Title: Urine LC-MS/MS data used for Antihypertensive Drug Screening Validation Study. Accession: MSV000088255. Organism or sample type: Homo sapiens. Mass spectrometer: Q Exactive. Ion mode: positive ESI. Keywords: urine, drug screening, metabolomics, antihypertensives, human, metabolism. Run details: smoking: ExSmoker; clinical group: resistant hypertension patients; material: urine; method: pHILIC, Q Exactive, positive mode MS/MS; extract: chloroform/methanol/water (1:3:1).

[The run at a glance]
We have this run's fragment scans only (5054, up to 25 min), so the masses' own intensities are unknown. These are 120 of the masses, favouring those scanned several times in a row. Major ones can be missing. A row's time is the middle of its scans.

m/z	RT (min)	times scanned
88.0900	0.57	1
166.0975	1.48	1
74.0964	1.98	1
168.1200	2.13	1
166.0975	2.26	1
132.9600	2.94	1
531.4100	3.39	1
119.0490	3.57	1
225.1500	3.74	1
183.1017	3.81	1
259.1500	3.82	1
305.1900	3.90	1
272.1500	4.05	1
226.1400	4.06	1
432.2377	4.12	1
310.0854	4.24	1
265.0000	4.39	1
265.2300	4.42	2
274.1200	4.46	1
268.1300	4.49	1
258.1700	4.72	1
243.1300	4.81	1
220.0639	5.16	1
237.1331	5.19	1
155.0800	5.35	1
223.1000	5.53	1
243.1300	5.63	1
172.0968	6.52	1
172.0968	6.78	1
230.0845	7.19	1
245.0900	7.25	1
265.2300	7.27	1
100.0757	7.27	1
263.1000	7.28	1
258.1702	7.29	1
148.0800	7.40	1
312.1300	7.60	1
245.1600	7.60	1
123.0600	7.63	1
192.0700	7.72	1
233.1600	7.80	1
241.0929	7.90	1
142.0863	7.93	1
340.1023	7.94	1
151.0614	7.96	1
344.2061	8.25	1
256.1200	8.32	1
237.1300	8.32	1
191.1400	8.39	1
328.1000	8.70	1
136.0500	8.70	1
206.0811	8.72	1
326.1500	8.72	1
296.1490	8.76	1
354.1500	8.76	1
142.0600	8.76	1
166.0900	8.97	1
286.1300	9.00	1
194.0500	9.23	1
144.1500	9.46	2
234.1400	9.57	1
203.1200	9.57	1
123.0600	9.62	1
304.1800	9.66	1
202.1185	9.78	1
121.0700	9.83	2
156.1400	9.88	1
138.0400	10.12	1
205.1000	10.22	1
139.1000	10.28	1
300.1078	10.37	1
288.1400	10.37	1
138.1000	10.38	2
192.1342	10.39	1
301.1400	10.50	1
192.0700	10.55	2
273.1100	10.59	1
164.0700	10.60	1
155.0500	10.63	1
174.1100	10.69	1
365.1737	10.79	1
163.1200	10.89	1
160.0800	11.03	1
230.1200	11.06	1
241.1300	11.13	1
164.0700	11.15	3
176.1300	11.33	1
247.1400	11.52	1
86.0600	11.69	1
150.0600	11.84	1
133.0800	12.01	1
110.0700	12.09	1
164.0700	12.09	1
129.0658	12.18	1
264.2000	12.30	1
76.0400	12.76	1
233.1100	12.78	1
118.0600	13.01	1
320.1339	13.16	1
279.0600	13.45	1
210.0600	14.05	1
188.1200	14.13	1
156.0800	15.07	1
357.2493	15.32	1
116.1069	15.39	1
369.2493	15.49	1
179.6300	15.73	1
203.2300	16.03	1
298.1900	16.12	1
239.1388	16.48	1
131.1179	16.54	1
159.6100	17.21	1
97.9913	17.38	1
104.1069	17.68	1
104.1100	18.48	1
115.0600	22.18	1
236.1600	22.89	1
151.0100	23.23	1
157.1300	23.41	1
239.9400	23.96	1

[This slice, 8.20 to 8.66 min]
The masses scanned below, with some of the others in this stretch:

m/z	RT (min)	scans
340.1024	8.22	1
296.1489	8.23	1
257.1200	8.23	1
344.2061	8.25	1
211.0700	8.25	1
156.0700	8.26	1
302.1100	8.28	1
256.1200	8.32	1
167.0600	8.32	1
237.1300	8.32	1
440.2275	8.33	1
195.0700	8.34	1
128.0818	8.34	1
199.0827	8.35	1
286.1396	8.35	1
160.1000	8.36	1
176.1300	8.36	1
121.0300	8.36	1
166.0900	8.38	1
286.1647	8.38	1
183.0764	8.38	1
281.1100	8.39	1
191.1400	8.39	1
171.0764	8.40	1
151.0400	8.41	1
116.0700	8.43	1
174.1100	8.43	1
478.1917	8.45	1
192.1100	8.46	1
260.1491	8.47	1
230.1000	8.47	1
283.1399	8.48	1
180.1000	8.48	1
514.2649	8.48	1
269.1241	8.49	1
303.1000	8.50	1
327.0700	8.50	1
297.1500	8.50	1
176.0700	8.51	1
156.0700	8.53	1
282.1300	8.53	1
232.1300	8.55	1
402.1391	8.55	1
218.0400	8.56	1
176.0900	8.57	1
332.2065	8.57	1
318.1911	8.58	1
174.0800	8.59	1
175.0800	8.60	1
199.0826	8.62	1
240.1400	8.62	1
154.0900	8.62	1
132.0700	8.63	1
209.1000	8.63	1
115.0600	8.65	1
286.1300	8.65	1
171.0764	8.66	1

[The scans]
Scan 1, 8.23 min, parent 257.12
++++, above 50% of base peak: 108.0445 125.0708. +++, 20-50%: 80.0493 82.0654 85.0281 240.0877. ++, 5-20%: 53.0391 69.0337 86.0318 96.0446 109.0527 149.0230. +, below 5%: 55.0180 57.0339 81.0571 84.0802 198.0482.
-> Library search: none. No confident formula. Low-mass fragments fit 85.0281 C4H5O2+, 69.0337 C4H5O+.

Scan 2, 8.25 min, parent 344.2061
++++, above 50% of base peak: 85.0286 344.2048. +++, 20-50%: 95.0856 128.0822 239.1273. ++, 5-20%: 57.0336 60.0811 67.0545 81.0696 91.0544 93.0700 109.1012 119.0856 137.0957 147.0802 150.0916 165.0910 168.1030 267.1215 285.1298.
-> Fragments are those of a acylcarnitine. Mass fits CAR 10:2;O2, C17H29NO6, as [M+H]+.
Peak assignments:
- 344.2048 C17H30NO6+ (precursor)
- 239.1273 C13H19O4+
- 165.0910 C10H13O2+
- 150.0916 C9H12NO+
- 147.0802 C10H11O+
- 137.0957 C9H13O+
- 119.0856 C9H11+
- 109.1012 C8H13+
- 95.0856 C7H11+
- 93.0700 C7H9+
- 91.0544 C7H7+
- 85.0286 C4H5O2+
- 81.0696 C6H9+
- 67.0545 C5H7+
- 60.0811 C3H10N+
- 57.0336 C3H5O+

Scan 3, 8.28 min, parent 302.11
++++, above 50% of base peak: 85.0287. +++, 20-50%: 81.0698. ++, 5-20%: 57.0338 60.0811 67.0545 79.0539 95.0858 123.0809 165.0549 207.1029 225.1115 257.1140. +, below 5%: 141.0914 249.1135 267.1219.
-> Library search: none. No confident formula. Low-mass fragments fit 123.0809 C8H11O+, 95.0858 C7H11+, 85.0287 C4H5O2+, 81.0698 C6H9+, 79.0539 C6H7+, 67.0545 C5H7+, 60.0811 C3H10N+, 57.0338 C3H5O+. Possible markers: 85.0287 (the acylcarnitine marker).

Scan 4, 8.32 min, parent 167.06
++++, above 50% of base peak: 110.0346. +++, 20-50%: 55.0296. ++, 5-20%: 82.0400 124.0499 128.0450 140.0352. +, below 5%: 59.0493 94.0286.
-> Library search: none. No confident formula.

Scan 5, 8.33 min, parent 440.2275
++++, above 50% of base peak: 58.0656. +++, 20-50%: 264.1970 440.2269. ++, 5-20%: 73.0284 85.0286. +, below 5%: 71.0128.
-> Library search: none. No confident formula. Low-mass fragments fit 85.0286 C4H5O2+, 73.0284 C3H5O2+, 58.0656 C3H8N+.

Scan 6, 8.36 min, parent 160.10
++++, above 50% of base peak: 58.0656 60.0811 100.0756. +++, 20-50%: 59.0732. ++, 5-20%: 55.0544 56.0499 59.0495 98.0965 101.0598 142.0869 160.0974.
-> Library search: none. No confident formula.

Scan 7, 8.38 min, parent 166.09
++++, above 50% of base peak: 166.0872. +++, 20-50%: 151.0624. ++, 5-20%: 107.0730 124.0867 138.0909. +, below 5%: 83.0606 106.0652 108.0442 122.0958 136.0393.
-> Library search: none. No confident formula.

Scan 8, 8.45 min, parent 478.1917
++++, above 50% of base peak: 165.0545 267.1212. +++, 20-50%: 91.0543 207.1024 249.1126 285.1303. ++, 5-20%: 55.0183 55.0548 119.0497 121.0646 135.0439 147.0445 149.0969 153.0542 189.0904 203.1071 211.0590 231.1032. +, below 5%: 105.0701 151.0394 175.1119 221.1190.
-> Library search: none. No confident formula. Low-mass fragments fit 153.0542 C8H9O3+, 121.0646 C8H9O+, 91.0543 C7H7+, 55.0183 C3H3O+. Possible markers: 91.0543 (benzyl or tropylium).

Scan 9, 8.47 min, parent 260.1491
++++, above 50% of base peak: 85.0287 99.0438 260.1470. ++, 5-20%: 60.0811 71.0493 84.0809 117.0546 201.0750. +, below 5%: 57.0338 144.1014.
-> Level 3: CAR 5:1;O | C12H21NO5 | [M+H]+.
Peak assignments:
- 260.1470 C12H22NO5+ (precursor)
- 201.0750 C9H13O5+ (C3H9N lost)
- 144.1014 C7H14NO2+
- 117.0546 C5H9O3+
- 99.0438 C5H7O2+
- 85.0287 C4H5O2+
- 84.0809 C5H10N+
- 71.0493 C4H7O+
- 60.0811 C3H10N+
- 57.0338 C3H5O+

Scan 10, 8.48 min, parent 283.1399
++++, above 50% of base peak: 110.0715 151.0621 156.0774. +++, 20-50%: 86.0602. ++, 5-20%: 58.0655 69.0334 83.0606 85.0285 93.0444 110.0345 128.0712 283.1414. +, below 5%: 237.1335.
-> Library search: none. No confident formula. Low-mass fragments fit 110.0715 C5H8N3+, 110.0345 C4H4N3O+, 93.0444 C5H5N2+, 86.0602 C4H8NO+, 85.0285 C4H5O2+, 83.0606 C4H7N2+, 69.0334 C4H5O+, 58.0655 C3H8N+. Possible markers: 110.0715 (histidine immonium).

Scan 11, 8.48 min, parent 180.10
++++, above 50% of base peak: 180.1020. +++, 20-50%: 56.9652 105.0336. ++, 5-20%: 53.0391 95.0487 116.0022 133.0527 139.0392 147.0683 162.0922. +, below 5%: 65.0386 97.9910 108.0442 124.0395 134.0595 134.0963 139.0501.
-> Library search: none. No confident formula. Low-mass fragments fit 134.0963 C9H12N+, 95.0487 C6H7O+, 53.0391 C4H5+.

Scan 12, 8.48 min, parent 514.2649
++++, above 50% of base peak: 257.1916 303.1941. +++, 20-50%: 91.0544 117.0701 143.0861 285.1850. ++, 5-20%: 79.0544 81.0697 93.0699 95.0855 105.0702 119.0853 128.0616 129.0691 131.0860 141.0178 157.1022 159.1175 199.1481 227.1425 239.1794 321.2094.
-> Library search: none. No confident formula. Low-mass fragments fit 143.0861 C11H11+, 131.0860 C10H11+, 119.0853 C9H11+, 117.0701 C9H9+, 105.0702 C8H9+, 95.0855 C7H11+, 93.0699 C7H9+, 91.0544 C7H7+, 81.0697 C6H9+, 79.0544 C6H7+. Possible markers: 91.0544 (benzyl or tropylium).

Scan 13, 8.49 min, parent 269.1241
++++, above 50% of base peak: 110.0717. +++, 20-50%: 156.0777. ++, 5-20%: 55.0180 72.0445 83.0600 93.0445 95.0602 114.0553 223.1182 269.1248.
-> Level 2: N-Acetyl-L-carnosine | C11H16N4O4 | [M+H]+ | O=C(O)C(Cc1cnc[nH]1)NC(=O)CCNC(C)=O. Class: Peptidomimetics.
Peak assignments:
- 269.1248 C11H17N4O4+ (precursor)
- 223.1182 C10H15N4O2+ (CH2O2 lost)
- 156.0777 C6H10N3O2+ (piece *NC(Cc1cnc[nH]1)C(=O)O)
- 114.0553 C5H8NO2+ (piece *C(=O)CCNC(C)=O)
- 110.0717 C5H8N3+ histidine immonium
- 95.0602 C5H7N2+
- 93.0445 C5H5N2+
- 83.0600 C4H7N2+ (piece *Cc1cnc[nH]1)
- 72.0445 C3H6NO+
- 55.0180 C3H3O+

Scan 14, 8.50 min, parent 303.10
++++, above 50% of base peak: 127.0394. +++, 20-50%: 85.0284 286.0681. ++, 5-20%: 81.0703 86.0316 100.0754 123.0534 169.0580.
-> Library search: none. No confident formula. Low-mass fragments fit 127.0394 C6H7O3+, 100.0754 C5H10NO+, 85.0284 C4H5O2+, 81.0703 C6H9+.

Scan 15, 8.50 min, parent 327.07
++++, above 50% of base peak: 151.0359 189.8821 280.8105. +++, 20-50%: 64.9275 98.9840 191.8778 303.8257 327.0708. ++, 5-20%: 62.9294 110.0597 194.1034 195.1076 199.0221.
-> Reads as inorganic or metal-containing ion.

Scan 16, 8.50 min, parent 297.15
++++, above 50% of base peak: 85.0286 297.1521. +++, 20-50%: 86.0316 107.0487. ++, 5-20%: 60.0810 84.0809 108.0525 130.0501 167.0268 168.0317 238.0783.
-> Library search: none. No confident formula. Low-mass fragments fit 107.0487 C7H7O+, 85.0286 C4H5O2+, 84.0809 C5H10N+, 60.0810 C3H10N+. Possible markers: 85.0286 (the acylcarnitine marker).

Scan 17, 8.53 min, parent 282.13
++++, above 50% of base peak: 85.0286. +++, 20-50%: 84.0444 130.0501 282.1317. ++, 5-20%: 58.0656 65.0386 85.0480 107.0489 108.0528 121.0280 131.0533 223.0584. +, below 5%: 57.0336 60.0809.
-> Elutes with scan 9, and together they fit one molecule, C12H21NO5, as [M+H]+ there and [M+Na]+ here. From this scan alone: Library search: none. No confident formula. Low-mass fragments fit 130.0501 C5H8NO3+, 85.0286 C4H5O2+, 84.0444 C4H6NO+, 65.0386 C5H5+, 58.0656 C3H8N+. Possible markers: 85.0286 (the acylcarnitine marker), 84.0444 (glutamate or glutamine fragment).

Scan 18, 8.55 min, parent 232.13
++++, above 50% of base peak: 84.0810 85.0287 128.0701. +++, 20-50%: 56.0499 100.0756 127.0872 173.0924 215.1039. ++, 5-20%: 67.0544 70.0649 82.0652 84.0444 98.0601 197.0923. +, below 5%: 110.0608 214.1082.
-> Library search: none. No confident formula. Low-mass fragments fit 173.0924 C7H13N2O3+, 100.0756 C5H10NO+, 98.0601 C5H8NO+, 85.0287 C4H5O2+, 84.0810 C5H10N+, 84.0444 C4H6NO+, 82.0652 C5H8N+, 70.0649 C4H8N+, 67.0544 C5H7+, 56.0499 C3H6N+. Possible markers: 84.0810 (lysine or pipecolate immonium).

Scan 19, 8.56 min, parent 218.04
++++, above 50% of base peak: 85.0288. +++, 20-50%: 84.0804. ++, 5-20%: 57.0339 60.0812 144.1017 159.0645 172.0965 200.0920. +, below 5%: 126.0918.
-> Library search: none. No confident formula.

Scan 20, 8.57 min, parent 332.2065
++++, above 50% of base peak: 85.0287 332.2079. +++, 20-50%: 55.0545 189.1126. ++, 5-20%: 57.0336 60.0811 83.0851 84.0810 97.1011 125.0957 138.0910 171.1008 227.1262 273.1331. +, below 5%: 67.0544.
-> CAR 9:1;O2, C16H29NO6, [M+H]+; acylcarnitine by its class-specific fragments. The places of the oxygens and of any double bond are not determined.
Peak assignments:
- 332.2079 C16H30NO6+ (precursor)
- 273.1331 C13H21O6+ (C3H9N lost)
- 189.1126 C9H17O4+
- 171.1008 C9H15O3+
- 138.0910 C8H12NO+
- 125.0957 C8H13O+
- 97.1011 C7H13+
- 85.0287 C4H5O2+
- 84.0810 C5H10N+
- 83.0851 C6H11+
- 67.0544 C5H7+
- 60.0811 C3H10N+
- 57.0336 C3H5O+
- 55.0545 C4H7+

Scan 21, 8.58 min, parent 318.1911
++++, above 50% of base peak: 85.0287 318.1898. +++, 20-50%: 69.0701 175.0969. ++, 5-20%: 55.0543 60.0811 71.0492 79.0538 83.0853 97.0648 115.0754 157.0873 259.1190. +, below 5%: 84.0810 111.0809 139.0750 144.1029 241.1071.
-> CAR 8:1;O2, C15H27NO6, [M+H]+; acylcarnitine by its class-specific fragments.
Peak assignments:
- 318.1898 C15H28NO6+ (precursor)
- 241.1071 C12H17O5+
- 175.0969 C8H15O4+
- 139.0750 C8H11O2+
- 115.0754 C6H11O2+
- 111.0809 C7H11O+
- 97.0648 C6H9O+
- 85.0287 C4H5O2+
- 84.0810 C5H10N+
- 83.0853 C6H11+
- 79.0538 C6H7+
- 71.0492 C4H7O+
- 69.0701 C5H9+
- 60.0811 C3H10N+
- 55.0543 C4H7+

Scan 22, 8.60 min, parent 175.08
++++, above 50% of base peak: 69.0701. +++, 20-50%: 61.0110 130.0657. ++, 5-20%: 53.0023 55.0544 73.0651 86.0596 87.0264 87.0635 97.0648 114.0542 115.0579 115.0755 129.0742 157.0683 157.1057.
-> Ion formula probably C7H12NO4+. The selected precursor is its M+1 isotope peak.

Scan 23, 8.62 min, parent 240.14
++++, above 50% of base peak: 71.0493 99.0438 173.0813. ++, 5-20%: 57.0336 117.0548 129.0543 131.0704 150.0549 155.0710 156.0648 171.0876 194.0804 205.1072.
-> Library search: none. No confident formula. Low-mass fragments fit 71.0493 C4H7O+, 57.0336 C3H5O+.

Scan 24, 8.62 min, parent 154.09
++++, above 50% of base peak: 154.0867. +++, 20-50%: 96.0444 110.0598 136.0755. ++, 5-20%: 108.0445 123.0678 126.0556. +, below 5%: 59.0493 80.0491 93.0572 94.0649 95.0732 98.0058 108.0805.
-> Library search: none. No confident formula.

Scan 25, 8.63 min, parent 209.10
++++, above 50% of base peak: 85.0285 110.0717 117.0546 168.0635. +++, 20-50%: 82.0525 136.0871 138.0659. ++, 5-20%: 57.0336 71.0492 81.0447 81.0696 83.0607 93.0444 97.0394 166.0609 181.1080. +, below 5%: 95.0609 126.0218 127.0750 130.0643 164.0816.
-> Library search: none. No confident formula. Low-mass fragments fit 136.0871 C7H10N3+, 117.0546 C5H9O3+, 110.0717 C5H8N3+, 97.0394 C4H5N2O+, 83.0607 C4H7N2+, 81.0696 C6H9+, 81.0447 C4H5N2+, 71.0492 C4H7O+, 57.0336 C3H5O+. Possible markers: 110.0717 (histidine immonium).

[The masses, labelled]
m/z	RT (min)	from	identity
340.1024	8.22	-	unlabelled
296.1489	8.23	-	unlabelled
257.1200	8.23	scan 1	unlabelled
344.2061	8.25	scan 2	CAR 10:2;O2, C17H29NO6 [M+H]+
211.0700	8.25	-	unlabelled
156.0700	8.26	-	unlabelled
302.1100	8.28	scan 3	unlabelled
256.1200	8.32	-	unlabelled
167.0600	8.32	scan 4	unlabelled
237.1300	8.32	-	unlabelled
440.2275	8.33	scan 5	unlabelled
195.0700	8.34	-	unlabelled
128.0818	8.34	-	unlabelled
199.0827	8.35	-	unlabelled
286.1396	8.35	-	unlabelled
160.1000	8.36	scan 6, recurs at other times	unlabelled (perhaps background, or a peak's tail)
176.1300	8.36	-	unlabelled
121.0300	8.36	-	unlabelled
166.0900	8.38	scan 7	unlabelled
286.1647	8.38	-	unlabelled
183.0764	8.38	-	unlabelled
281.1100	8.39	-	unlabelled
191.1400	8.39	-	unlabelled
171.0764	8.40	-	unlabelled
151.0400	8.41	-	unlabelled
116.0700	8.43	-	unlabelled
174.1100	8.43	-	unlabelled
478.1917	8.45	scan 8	unlabelled
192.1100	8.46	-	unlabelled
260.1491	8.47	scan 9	CAR 5:1;O, C12H21NO5 [M+H]+
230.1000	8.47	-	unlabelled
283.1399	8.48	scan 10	unlabelled
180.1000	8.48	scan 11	unlabelled
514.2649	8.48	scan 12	unlabelled
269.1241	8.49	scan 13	putatively N-Acetyl-L-carnosine, C11H16N4O4 [M+H]+
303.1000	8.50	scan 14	unlabelled
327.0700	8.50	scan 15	probably an inorganic or metal-containing ion
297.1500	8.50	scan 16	unlabelled
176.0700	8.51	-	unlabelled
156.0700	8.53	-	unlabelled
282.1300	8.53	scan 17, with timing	probably [M+Na]+ of the molecule that gives 260.1491 (CAR 5:1;O)
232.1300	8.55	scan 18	unlabelled
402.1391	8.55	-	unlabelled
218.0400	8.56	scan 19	unlabelled
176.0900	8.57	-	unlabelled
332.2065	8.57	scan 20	CAR 9:1;O2, C16H29NO6 [M+H]+
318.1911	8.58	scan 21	CAR 8:1;O2, C15H27NO6 [M+H]+
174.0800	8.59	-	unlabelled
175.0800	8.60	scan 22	perhaps an isotope peak of C7H12NO4+
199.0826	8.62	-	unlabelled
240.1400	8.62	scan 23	unlabelled
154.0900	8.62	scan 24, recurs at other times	unlabelled (perhaps background, or a peak's tail)
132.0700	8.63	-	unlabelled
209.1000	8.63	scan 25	unlabelled
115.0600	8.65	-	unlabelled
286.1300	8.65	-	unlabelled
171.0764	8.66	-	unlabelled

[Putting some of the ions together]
- At 8.47 min, 2 masses probably come from one molecule, CAR 5:1;O (C12H21NO5): 260.1491 [M+H]+ and 282.1300 [M+Na]+.